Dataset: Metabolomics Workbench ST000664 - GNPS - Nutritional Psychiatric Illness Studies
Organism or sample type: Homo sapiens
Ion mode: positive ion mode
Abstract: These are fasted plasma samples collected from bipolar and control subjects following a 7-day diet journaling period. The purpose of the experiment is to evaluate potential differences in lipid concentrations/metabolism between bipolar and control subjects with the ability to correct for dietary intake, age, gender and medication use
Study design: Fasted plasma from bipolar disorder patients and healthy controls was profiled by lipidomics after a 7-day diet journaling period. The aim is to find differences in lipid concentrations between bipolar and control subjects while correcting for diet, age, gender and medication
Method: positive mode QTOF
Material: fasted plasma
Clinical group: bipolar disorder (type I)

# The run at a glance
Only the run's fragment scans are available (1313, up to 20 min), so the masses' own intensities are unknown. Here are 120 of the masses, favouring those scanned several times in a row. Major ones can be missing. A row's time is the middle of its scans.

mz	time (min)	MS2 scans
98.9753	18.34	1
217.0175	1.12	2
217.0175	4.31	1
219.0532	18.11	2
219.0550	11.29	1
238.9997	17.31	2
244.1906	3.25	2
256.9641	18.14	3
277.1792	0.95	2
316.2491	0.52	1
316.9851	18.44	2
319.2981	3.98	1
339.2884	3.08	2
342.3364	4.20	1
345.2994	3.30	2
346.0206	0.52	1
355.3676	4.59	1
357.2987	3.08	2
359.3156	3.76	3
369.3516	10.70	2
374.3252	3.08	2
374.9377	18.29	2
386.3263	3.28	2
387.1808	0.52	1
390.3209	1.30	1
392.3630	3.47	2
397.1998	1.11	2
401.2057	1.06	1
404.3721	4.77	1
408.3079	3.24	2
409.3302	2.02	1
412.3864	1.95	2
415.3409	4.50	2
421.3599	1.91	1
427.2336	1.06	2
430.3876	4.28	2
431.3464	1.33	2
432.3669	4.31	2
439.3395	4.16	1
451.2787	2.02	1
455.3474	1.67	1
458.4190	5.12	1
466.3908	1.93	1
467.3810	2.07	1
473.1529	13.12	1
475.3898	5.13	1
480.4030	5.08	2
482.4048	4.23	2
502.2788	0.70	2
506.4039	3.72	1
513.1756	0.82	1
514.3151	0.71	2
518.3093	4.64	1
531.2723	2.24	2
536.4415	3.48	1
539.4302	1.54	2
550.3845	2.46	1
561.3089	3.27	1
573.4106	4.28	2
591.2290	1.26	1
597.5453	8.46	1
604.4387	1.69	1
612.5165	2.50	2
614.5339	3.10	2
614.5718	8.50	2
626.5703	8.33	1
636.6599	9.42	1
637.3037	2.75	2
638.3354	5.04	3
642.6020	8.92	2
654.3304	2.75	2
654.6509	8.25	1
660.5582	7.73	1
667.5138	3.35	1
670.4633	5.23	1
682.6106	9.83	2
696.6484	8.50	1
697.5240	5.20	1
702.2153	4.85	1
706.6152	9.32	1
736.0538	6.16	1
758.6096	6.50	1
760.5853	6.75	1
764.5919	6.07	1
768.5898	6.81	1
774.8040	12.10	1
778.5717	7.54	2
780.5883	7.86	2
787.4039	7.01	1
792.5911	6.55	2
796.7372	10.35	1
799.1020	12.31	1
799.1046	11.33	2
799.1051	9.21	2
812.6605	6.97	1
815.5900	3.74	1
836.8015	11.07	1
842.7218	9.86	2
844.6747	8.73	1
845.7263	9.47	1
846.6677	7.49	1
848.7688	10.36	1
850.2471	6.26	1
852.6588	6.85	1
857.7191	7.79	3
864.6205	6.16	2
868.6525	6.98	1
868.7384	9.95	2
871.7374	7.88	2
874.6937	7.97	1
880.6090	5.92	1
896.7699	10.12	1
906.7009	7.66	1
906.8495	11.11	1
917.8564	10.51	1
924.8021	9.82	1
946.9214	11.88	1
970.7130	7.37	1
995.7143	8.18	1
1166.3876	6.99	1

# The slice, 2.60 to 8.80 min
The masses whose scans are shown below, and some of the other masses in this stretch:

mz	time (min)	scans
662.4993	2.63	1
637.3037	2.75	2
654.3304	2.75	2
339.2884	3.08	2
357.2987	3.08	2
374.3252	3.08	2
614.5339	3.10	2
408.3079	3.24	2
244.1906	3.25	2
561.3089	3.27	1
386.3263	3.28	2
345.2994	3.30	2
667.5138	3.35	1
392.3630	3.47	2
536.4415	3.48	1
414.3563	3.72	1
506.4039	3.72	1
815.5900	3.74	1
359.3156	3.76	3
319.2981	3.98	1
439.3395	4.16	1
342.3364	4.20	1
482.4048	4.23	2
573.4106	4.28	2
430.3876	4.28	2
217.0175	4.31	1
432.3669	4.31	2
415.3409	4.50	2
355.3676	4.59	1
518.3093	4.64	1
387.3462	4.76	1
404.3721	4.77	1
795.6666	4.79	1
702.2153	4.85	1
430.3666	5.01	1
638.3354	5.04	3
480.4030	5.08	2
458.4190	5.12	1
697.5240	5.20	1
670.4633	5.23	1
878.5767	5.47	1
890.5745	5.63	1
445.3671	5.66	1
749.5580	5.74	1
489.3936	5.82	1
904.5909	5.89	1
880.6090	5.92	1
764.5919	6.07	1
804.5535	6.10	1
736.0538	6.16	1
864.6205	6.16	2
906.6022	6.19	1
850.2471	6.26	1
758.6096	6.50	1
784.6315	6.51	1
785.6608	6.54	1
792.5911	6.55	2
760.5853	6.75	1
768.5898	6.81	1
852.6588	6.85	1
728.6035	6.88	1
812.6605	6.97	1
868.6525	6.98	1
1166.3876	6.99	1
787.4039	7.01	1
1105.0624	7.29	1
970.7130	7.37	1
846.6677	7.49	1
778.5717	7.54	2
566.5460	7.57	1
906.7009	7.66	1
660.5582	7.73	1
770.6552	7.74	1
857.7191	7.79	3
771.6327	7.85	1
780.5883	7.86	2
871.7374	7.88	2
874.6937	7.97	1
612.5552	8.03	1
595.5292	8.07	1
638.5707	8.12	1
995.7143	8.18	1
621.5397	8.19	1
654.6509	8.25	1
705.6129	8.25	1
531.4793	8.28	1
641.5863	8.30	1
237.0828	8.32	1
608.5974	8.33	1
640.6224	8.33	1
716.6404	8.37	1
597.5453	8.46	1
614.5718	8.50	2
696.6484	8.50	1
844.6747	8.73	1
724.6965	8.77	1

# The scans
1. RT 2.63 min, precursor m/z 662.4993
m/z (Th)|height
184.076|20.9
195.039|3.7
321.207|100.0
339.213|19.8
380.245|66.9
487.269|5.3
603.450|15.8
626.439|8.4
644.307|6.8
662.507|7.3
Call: Formula candidates: C39H68NO7+ 0.39.

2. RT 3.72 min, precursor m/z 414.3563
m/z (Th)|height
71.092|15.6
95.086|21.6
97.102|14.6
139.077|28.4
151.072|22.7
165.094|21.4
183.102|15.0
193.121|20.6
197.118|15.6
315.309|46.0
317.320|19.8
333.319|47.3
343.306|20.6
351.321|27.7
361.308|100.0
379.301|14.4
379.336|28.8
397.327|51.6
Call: By mass alone: 139.077 C8H11O2+, 97.102 C7H13+, 95.086 C7H11+.

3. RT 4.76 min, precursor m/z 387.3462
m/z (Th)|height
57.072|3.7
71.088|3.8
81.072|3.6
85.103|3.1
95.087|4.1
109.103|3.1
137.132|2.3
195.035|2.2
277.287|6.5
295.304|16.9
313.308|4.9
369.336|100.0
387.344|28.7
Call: Probably MG 20:0, C23H46O4, as [M+H]+.
Peaks:
95.087 = C7H11+
277.287 = C20H37+
313.308 = C20H41O2+ (C3H6O2 lost)
369.336 = C23H45O3+ (H2O lost)
387.344 = C23H47O4+ precursor

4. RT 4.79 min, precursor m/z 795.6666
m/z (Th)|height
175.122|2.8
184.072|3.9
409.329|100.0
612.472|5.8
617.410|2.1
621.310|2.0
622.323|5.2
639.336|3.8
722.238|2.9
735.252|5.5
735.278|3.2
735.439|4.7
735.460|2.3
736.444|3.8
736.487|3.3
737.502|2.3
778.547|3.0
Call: Appears at about the same time as scan 3, and together they fit one molecule, C23H46O4, as [M+H]+ there and [2M+Na]+ here. So this ion is probably C46H92NaO8+.

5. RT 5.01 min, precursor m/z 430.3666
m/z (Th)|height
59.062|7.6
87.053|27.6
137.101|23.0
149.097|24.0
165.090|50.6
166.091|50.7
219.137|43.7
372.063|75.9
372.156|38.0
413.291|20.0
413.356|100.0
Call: By mass alone: 149.097 C10H13O+, 59.062 C2H7N2+.

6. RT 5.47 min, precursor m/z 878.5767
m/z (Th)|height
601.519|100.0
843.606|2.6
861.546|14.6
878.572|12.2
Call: Likely formula C45H81O13P ([M+NH4]+, ion C45H85NO13P+). Class: Glycerophospholipids.
Peaks:
601.519 = C39H69O4+
861.546 = C45H82O13P+ (NH3 lost)
878.572 = C45H85NO13P+ precursor

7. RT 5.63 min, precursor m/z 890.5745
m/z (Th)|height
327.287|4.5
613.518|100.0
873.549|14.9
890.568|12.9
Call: Likely formula C46H81O13P ([M+NH4]+, ion C46H85NO13P+). Class: Glycerophospholipids.
Peaks:
613.518 = C40H69O4+
873.549 = C46H82O13P+ (NH3 lost)
890.568 = C46H85NO13P+ precursor

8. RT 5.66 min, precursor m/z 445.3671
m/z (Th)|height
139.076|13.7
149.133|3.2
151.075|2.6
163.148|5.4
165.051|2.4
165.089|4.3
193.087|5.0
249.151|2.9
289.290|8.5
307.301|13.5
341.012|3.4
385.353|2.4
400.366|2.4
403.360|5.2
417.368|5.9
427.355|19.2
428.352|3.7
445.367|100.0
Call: Ion formula C29H49O3+; adduct and structure open.
Peaks:
139.076 = C8H11O2+
149.133 = C11H17+
151.075 = C9H11O2+
163.148 = C12H19+
193.087 = C11H13O3+
289.290 = C21H37+
307.301 = C21H39O+
403.360 = C27H47O2+ (C2H2O lost)
427.355 = C29H47O2+ (H2O lost)
445.367 = C29H49O3+ precursor

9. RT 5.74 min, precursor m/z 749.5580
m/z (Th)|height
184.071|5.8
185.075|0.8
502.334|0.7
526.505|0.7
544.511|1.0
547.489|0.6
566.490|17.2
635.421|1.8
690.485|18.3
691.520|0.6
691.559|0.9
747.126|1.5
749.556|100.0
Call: Likely formula C41H79N2O6P ([M+Na]+, ion C41H79N2NaO6P+). Class: Sphingolipids.
Peaks:
635.421 = C33H61N2NaO6P+
690.485 = C38H70NNaO6P+ (C3H9N lost)
749.556 = C41H79N2NaO6P+ precursor

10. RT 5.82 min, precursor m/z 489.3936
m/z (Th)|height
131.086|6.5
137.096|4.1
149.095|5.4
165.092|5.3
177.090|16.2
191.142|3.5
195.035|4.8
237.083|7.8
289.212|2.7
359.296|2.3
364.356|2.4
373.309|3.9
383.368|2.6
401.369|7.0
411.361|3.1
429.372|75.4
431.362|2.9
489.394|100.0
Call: Ion formula C31H53O4+; adduct and structure open. Class: Prenol lipids.
Peaks:
131.086 = C10H11+
137.096 = C9H13O+
149.095 = C10H13O+
165.092 = C10H13O2+
177.090 = C11H13O2+
191.142 = C13H19O+
373.309 = C25H41O2+
411.361 = C29H47O+ (C2H6O3 lost)
429.372 = C29H49O2+ (C2H4O2 lost)
489.394 = C31H53O4+ precursor

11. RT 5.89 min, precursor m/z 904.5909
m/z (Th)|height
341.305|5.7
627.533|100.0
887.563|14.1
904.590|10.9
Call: Likely formula C47H83O13P ([M+NH4]+, ion C47H87NO13P+). Class: Glycerophospholipids.
Peaks:
341.305 = C21H41O3+
627.533 = C41H71O4+
887.563 = C47H84O13P+ (NH3 lost)
904.590 = C47H87NO13P+ precursor

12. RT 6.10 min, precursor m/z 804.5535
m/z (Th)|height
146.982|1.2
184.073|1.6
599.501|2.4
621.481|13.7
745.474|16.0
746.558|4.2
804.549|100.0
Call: Likely formula C44H80NO8P ([M+Na]+, ion C44H80NNaO8P+). Class: Glycerophospholipids.
Peaks:
146.982 = C2H5NaO4P+
745.474 = C41H71NaO8P+ (C3H9N lost)
804.549 = C44H80NNaO8P+ precursor

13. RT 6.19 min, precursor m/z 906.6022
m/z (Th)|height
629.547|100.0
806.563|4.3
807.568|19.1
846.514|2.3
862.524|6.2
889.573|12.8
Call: Lipid: PI 38:3 (C47H85O13P, [M+NH4]+).

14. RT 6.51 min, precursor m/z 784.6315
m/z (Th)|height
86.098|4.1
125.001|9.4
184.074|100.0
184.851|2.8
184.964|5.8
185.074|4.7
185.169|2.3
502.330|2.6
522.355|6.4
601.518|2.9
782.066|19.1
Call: Ion formula probably C44H87N3O6P+. This ion alone may not settle the call.
Peaks:
125.001 = C2H6O4P+
184.074 = C5H15NO4P+

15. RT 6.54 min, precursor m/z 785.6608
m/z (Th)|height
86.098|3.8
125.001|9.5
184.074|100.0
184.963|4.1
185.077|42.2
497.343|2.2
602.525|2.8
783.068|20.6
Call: Probably SM 40:2;O2, C45H89N2O6P, as [M+H]+.
Peaks:
125.001 = C2H6O4P+
184.074 = C5H15NO4P+

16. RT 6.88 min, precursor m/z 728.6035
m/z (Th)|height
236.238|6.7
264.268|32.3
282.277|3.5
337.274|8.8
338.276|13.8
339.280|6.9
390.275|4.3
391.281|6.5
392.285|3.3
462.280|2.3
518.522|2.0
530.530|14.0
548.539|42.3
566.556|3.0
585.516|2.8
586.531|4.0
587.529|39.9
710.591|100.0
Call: Lipid: HexCer 18:1;O2/18:0 (C42H81NO8, [M+H]+).
Peaks:
236.238 = C16H30N+
264.268 = C18H34N+
337.274 = C21H37O3+
530.530 = C36H68NO+
548.539 = C36H70NO2+
587.529 = C35H71O6+
710.591 = C42H80NO7+ (H2O lost)

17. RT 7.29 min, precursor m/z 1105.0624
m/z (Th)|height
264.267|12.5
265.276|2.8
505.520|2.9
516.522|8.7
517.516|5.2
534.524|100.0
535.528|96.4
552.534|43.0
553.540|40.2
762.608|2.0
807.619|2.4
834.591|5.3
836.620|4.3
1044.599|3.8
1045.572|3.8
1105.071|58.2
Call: Ion formula probably C70H139N2O6+. The selected precursor is its M+1 isotope peak.

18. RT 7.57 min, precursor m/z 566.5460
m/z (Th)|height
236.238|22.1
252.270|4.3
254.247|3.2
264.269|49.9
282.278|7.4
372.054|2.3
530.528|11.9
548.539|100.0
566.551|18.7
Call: [M+H]+ of Cer 36:1;O2, C36H71NO3; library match, given at the level the spectrum supports. Only the total of carbons and double bonds is known. Compound class: ceramide.
Peaks:
252.270 = C17H34N+
264.269 = C18H34N+
282.278 = C18H36NO+
530.528 = C36H68NO+ (2 H2O lost)
548.539 = C36H70NO2+ (H2O lost)
566.551 = C36H72NO3+ precursor

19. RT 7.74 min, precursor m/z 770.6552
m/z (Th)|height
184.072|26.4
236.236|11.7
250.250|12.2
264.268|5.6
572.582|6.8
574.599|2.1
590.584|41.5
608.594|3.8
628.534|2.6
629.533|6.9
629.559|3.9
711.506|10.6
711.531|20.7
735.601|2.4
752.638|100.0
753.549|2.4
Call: Likely formula C45H87NO8 ([M+H]+, ion C45H88NO8+). Class: Sphingolipids.
Peaks:
236.236 = C16H30N+
264.268 = C18H34N+
590.584 = C39H76NO2+
629.533 = C37H73O7+
752.638 = C45H86NO7+ (H2O lost)

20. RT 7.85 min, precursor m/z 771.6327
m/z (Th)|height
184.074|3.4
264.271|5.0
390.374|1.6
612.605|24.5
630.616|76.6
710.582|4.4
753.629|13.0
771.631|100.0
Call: Likely formula C44H87N2O6P ([M+H]+, ion C44H88N2O6P+). Class: Organic phosphoric acids and derivatives.
Peaks:
184.074 = C5H15NO4P+
264.271 = C18H34N+
630.616 = C42H80NO2+
710.582 = C42H81NO5P+ (C2H7NO lost)
753.629 = C44H86N2O5P+ (H2O lost)
771.631 = C44H88N2O6P+ precursor

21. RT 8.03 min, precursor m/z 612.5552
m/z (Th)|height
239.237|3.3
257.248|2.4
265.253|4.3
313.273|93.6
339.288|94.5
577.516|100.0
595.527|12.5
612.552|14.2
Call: [M+NH4]+ of DG 16:0_18:1, C37H70O5 (rule-based lipid annotation). Chain lengths come from the fragments; sn-positions and double-bond positions are open.
Peaks:
265.253 = C18H33O+
313.273 = C19H37O3+
339.288 = C21H39O3+
577.516 = C37H69O4+ (H2O + NH3 lost)
595.527 = C37H71O5+ (NH3 lost)
612.552 = C37H74NO5+ precursor

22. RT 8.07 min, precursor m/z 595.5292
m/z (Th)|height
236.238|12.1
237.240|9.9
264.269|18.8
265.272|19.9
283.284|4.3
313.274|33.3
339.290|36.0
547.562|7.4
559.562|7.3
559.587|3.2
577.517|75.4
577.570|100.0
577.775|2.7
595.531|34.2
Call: Elutes with scan 21, and together they fit one molecule, C37H70O5, as [M+NH4]+ there and [M+H]+ here. So this ion is probably C37H71O5+.

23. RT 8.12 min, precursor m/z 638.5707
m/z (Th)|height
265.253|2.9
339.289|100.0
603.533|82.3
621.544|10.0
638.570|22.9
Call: [M+NH4]+ of DG 18:1_18:1, C39H72O5 (rule-based lipid annotation).
Peaks:
339.289 = C21H39O3+
603.533 = C39H71O4+ (H2O + NH3 lost)
621.544 = C39H73O5+ (NH3 lost)
638.570 = C39H76NO5+ precursor

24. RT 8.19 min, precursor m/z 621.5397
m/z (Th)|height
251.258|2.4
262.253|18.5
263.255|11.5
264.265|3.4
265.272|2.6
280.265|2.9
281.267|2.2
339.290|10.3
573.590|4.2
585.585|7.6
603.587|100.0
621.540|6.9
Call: Comes out with scan 23, and together they fit one molecule, C39H72O5, as [M+NH4]+ there and [M+H]+ here. So this ion is probably C39H73O5+.

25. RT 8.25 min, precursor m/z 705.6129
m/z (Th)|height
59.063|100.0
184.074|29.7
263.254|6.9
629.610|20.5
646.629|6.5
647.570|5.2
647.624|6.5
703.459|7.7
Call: Ion formula probably C43H81N2O5+. This ion alone may not settle the call.

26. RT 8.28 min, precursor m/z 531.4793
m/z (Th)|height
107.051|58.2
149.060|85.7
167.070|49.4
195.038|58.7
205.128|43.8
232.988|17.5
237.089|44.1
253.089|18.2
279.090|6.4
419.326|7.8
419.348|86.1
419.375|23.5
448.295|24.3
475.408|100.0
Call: Ion formula probably C35H63O3+. This scan alone may not settle the call.

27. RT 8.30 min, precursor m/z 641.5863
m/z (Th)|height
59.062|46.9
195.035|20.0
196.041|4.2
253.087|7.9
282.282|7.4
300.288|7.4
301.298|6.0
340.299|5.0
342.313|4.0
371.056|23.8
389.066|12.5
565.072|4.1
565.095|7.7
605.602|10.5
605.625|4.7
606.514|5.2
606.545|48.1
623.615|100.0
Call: Ion formula probably C38H77N2O5+.

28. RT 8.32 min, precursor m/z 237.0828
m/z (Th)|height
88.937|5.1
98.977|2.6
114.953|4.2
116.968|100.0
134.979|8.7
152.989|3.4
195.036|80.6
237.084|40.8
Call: Reads as inorganic or metal-containing ion.

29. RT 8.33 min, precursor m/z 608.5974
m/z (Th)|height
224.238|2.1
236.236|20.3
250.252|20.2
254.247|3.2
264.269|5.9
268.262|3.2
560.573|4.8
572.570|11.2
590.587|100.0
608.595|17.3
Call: Tentatively the lipid Cer 39:1;O2 (C39H77NO3, [M+H]+).
Peaks:
236.236 = C16H30N+
250.252 = C17H32N+
264.269 = C18H34N+
560.573 = C38H74NO+ (CH4O2 lost)
590.587 = C39H76NO2+ (H2O lost)
608.595 = C39H78NO3+ precursor

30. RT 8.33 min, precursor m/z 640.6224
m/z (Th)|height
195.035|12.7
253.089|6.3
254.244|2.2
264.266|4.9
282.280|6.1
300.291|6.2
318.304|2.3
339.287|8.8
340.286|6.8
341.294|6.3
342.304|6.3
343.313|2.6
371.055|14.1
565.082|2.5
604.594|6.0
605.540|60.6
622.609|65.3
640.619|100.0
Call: Probably Cer 40:0;O3, C40H81NO4, as [M+H]+.

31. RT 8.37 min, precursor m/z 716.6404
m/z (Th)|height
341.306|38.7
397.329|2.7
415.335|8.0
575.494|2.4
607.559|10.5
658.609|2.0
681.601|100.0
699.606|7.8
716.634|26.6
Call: Likely formula C42H82O7 ([M+NH4]+, ion C42H86NO7+). Class: Glycerolipids.
Peaks:
341.306 = C21H41O3+
681.601 = C42H81O6+ (H2O + NH3 lost)
716.634 = C42H86NO7+ precursor
Possible structures for C42H82O7 [M+NH4]+ (probability):
CCCCCCCCCCCCCCCCCC(=O)OCC(O)COCC(O)COC(=O)CCCCCCCCCCCCCCCCC (0.12)
CCCCCCCCCCCCCCCCCC(=O)OCC(COCC(O)CO)OC(=O)CCCCCCCCCCCCCCCCC (0.07)
CCCCCCCCCCCCCCCCCC(=O)OC(CO)COCC(CO)OC(=O)CCCCCCCCCCCCCCCCC (0.06)
CCCCCCCCCCCCCCCCCC(=O)OCC(O)COCC(CO)OC(=O)CCCCCCCCCCCCCCCCC (0.04)
CCCCCCCCCCCCCCCCCC(=O)OCC(COC(=O)CCCCCCCCCCCCCCCCC)OCC(O)CO (in silico) (0.03)
other (0.68)

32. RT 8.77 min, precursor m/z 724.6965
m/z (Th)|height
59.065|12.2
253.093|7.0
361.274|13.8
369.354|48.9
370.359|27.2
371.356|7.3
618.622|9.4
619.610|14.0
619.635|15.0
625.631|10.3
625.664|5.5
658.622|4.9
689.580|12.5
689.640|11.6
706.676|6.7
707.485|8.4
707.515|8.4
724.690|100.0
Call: Formula only (level 4): ion C49H90NO2+; adduct uncertain.
Peaks:
369.354 = C27H45+
618.622 = C41H80NO2+
619.635 = C42H83O2+
625.631 = C44H81O+ (C5H9NO lost)
625.664 = C45H85+ (C4H5NO2 lost)
724.690 = C49H90NO2+ precursor

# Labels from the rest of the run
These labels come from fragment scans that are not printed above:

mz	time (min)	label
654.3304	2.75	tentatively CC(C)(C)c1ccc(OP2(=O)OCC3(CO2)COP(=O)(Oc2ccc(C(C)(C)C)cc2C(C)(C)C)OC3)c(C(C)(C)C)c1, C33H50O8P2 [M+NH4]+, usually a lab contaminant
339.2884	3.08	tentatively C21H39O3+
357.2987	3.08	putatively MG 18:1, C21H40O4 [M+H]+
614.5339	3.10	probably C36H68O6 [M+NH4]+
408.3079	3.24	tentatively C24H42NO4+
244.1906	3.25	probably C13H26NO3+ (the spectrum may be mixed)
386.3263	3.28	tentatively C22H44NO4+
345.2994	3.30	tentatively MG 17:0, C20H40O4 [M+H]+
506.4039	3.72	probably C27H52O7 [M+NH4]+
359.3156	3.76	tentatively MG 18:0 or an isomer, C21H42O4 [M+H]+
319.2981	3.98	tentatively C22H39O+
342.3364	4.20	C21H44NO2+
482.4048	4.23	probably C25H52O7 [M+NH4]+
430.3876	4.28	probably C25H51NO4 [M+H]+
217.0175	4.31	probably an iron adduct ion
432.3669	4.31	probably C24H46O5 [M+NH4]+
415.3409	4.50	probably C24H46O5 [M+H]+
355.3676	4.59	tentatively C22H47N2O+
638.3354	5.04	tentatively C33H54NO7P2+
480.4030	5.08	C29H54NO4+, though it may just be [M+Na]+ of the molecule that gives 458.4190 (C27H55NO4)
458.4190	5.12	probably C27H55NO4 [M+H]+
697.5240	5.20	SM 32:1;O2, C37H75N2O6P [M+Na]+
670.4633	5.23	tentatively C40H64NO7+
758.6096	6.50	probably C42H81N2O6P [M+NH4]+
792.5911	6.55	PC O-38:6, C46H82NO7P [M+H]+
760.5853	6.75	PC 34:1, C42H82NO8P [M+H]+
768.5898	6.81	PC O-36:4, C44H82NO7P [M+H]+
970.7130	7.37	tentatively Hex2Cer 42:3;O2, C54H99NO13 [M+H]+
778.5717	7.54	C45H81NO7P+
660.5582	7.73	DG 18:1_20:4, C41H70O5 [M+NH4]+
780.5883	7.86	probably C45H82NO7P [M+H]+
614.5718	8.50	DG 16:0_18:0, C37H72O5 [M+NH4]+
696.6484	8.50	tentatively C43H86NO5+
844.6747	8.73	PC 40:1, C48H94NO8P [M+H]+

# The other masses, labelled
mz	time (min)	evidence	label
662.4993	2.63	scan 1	no label
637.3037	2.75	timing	probably [M+H]+ of the molecule that gives 654.3304 (C33H50O8P2), usually a lab contaminant
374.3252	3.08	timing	probably [M+NH4]+ of the molecule that gives 357.2987 (putatively MG 18:1)
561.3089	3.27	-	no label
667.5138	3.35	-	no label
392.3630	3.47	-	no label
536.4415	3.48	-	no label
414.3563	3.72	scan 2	no label
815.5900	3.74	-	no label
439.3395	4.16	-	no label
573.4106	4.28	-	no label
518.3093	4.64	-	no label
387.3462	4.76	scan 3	likely MG 20:0, C23H46O4 [M+H]+
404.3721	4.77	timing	probably [M+NH4]+ of the molecule that gives 387.3462 (likely MG 20:0)
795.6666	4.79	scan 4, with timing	probably [2M+Na]+ of the molecule that gives 387.3462 (likely MG 20:0)
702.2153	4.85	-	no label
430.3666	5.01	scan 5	no label
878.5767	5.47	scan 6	probably C45H81O13P [M+NH4]+
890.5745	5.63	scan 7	probably C46H81O13P [M+NH4]+
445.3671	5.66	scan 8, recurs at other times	C29H49O3+ (perhaps background, or a peak's tail)
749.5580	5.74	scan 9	probably C41H79N2O6P [M+Na]+
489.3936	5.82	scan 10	C31H53O4+
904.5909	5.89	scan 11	probably C47H83O13P [M+NH4]+
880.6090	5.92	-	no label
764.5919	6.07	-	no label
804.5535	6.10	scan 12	probably C44H80NO8P [M+Na]+
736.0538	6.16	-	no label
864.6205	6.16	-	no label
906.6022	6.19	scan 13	PI 38:3, C47H85O13P [M+NH4]+
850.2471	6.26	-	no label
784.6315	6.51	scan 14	tentatively C44H87N3O6P+
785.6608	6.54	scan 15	likely SM 40:2;O2, C45H89N2O6P [M+H]+
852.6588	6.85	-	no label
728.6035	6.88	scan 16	HexCer 18:1;O2/18:0, C42H81NO8 [M+H]+
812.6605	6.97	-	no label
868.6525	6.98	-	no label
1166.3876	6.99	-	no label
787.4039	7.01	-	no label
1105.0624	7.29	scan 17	perhaps an isotope peak of C70H139N2O6+
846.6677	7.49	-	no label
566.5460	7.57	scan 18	putatively Cer 36:1;O2, C36H71NO3 [M+H]+
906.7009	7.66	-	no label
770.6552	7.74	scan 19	probably C45H87NO8 [M+H]+
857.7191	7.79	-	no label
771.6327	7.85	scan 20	probably C44H87N2O6P [M+H]+
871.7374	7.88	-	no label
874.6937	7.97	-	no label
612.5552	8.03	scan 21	DG 16:0_18:1, C37H70O5 [M+NH4]+
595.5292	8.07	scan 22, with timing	probably [M+H]+ of the molecule that gives 612.5552 (DG 16:0_18:1)
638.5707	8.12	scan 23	DG 18:1_18:1, C39H72O5 [M+NH4]+
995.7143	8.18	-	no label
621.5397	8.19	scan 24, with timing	probably [M+H]+ of the molecule that gives 638.5707 (DG 18:1_18:1)
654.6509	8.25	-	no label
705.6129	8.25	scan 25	tentatively C43H81N2O5+
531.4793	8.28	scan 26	tentatively C35H63O3+
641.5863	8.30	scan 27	tentatively C38H77N2O5+
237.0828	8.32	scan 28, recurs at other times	probably an inorganic or metal-containing ion (perhaps background, or a peak's tail)
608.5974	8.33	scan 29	tentatively Cer 39:1;O2, C39H77NO3 [M+H]+
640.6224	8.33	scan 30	likely Cer 40:0;O3, C40H81NO4 [M+H]+
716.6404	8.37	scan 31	probably C42H82O7 [M+NH4]+
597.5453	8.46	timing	probably [M+H]+ of the molecule that gives 614.5718 (DG 16:0_18:0)
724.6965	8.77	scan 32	C49H90NO2+

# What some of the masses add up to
- At 2.75 min, 2 masses probably come from one molecule, tentatively CC(C)(C)c1ccc(OP2(=O)OCC3(CO2)COP(=O)(Oc2ccc(C(C)(C)C)cc2C(C)(C)C)OC3)c(C(C)(C)C)c1 (C33H50O8P2), usually a lab contaminant: 654.3304 [M+NH4]+ and 637.3037 [M+H]+.
- At 3.08 min, 2 masses probably come from one molecule, putatively MG 18:1 (C21H40O4): 357.2987 [M+H]+ and 374.3252 [M+NH4]+.
- At 4.76 min, 3 masses probably come from one molecule, likely MG 20:0 (C23H46O4): 387.3462 [M+H]+, 404.3721 [M+NH4]+ and 795.6666 [2M+Na]+.
- At 8.03 min, 2 masses probably come from one molecule, DG 16:0_18:1 (C37H70O5): 612.5552 [M+NH4]+ and 595.5292 [M+H]+.
- At 8.12 min, 2 masses probably come from one molecule, DG 18:1_18:1 (C39H72O5): 638.5707 [M+NH4]+ and 621.5397 [M+H]+.
- At 8.50 min, 2 masses probably come from one molecule, DG 16:0_18:0 (C37H72O5): 614.5718 [M+NH4]+ and 597.5453 [M+H]+.